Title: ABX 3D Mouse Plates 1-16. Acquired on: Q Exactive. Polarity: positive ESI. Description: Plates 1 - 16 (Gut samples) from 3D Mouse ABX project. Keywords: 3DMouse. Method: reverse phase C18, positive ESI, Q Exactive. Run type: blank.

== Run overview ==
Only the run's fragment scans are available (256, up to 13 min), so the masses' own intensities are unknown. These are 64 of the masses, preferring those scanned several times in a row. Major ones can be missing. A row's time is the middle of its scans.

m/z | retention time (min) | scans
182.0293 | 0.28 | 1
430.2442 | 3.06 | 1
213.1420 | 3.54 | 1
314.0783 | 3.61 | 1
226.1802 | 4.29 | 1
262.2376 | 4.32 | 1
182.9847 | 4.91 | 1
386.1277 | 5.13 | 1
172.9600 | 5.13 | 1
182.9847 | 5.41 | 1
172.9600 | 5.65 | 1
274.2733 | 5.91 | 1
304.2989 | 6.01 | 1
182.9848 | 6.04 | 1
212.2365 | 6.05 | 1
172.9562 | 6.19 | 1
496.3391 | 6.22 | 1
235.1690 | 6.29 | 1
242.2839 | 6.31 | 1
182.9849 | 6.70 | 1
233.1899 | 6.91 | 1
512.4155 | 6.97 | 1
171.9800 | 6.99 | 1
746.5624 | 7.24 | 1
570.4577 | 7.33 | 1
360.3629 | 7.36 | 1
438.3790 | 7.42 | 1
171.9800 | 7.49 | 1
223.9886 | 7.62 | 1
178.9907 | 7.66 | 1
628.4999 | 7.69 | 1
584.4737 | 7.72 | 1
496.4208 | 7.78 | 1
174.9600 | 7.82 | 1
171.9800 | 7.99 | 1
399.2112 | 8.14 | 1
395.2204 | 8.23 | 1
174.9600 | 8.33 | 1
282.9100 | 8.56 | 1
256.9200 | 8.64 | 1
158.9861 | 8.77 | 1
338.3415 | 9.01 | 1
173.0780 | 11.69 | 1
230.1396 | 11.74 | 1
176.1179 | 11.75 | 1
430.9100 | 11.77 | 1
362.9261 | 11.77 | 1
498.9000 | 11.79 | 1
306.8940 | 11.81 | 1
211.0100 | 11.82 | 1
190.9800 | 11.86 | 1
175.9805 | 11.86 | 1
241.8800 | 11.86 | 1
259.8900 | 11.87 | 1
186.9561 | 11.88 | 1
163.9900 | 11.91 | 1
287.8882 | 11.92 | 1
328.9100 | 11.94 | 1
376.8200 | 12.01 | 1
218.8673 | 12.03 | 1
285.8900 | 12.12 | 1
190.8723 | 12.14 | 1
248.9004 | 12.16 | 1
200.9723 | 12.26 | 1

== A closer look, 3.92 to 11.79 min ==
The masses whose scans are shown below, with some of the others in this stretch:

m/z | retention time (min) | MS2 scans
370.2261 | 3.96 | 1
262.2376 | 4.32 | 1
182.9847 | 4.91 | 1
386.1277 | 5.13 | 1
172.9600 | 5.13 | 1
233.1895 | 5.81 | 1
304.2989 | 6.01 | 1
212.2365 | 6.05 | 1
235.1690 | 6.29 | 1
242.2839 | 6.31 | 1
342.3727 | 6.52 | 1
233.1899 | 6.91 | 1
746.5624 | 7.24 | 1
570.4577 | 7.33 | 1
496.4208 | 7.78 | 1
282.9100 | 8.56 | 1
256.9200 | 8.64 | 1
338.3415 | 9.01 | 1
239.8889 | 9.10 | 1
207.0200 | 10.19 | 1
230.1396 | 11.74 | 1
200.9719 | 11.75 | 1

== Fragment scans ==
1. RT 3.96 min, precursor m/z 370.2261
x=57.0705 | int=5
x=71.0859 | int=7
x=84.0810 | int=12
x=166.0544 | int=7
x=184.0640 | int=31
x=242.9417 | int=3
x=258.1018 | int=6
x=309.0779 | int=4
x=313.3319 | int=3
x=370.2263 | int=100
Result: Best ion formula, uncertain: C16H36NO6S+.
Fragment ions:
  370.2263: precursor
  258.1018: C8H20NO6S+
  184.0640: C5H14NO4S+
  166.0544: C5H12NO3S+
  84.0810: C5H10N+
  71.0859: C5H11+
  57.0705: C4H9+

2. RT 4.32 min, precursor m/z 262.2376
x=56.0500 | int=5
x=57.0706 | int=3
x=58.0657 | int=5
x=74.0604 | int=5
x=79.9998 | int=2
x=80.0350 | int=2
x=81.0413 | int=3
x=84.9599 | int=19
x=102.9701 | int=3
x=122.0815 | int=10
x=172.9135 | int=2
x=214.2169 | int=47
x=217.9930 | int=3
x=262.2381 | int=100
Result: Tentatively N,N-bis(2-hydroxyethyl)decan-1-amine oxide, CCCCCCCCCC[N+]([O-])(CCO)CCO or a related isomer (C14H31NO3, [M+H]+).
Fragment ions:
  262.2381: precursor
  214.2169: C13H28NO+ loss of CH4O2
  122.0815: C4H12NO3+
  80.0350: CH6NO3+
  74.0604: C3H8NO+
  58.0657: C3H8N+
  57.0706: C4H9+
  56.0500: C3H6N+

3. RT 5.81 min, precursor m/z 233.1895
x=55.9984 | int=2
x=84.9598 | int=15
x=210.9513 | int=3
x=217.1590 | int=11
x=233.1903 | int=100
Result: Best ion formula, uncertain: C16H25O+. A better scan would help confirm this.

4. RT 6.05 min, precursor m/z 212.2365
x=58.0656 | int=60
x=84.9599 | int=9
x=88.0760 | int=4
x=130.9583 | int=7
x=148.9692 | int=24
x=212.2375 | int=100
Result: Ion formula C14H30N+; adduct and structure open. A better scan would help confirm this.
Fragment ions:
  212.2375: precursor
  58.0656: C3H8N+

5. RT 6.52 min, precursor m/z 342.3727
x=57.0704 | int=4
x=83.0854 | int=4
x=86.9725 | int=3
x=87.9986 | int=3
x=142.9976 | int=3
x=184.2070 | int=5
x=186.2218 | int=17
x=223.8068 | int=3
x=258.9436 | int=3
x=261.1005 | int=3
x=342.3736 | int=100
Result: Best ion formula, uncertain: C22H48NO+.
Fragment ions:
  342.3736: precursor
  186.2218: C12H28N+
  184.2070: C12H26N+
  83.0854: C6H11+
  57.0704: C4H9+
Possible structures (probability):
  0.11 decyl-dimethyl-(nonoxymethyl)azanium, CCCCCCCCCC[N+](C)(C)COCCCCCCCCC as [M]+
  0.06 1-(hexylamino)hexadecan-2-ol, CCCCCCCCCCCCCCC(O)CNCCCCCC as [M+H]+
  0.04 tributyl(10-hydroxydecyl)azanium, CCCC[N+](CCCC)(CCCC)CCCCCCCCCCO as [M]+
  0.03 1-(dodecylamino)decan-2-ol, CCCCCCCCCCCCNCC(O)CCCCCCCC as [M+H]+
  0.76 none of these

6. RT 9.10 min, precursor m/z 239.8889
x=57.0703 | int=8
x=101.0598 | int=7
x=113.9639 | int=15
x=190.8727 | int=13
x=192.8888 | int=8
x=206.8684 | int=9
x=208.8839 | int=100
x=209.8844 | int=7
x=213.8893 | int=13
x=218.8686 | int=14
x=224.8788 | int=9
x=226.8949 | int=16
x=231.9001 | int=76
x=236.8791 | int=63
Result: Likely inorganic or metal-containing ion.

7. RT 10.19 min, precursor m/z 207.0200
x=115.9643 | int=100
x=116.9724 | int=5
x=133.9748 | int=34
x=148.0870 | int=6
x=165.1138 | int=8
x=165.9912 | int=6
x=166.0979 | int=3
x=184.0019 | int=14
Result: No confident formula. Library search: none.

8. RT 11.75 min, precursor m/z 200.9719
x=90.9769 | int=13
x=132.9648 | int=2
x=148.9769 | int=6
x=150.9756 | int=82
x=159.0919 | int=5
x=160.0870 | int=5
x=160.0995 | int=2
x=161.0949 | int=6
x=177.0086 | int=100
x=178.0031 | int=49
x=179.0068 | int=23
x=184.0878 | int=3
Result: Likely inorganic or metal-containing ion. A better scan would help confirm this.

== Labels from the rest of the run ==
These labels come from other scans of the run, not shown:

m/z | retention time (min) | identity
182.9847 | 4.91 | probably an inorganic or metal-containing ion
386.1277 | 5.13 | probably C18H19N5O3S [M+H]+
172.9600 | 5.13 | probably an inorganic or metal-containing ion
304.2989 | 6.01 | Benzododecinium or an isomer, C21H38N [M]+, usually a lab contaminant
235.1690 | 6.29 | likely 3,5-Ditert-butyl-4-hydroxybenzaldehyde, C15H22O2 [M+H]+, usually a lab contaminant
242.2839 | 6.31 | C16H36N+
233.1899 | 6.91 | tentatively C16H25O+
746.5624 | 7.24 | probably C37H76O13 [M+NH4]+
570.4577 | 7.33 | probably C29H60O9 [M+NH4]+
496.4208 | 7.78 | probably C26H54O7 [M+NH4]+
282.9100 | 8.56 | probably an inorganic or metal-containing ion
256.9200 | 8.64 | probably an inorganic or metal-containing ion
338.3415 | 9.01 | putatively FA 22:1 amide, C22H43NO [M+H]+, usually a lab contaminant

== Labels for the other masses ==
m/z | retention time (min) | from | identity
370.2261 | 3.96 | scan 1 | tentatively C16H36NO6S+
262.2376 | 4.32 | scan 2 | tentatively N,N-bis(2-hydroxyethyl)decan-1-amine oxide or an isomer, C14H31NO3 [M+H]+, usually a lab contaminant
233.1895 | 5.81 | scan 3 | tentatively C16H25O+
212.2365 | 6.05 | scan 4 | probably C14H30N+
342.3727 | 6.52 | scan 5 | tentatively C22H48NO+
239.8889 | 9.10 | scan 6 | probably an inorganic or metal-containing ion
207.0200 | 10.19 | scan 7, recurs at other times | unknown (perhaps background, or a peak's tail)
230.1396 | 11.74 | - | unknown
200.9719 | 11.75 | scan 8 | probably an inorganic or metal-containing ion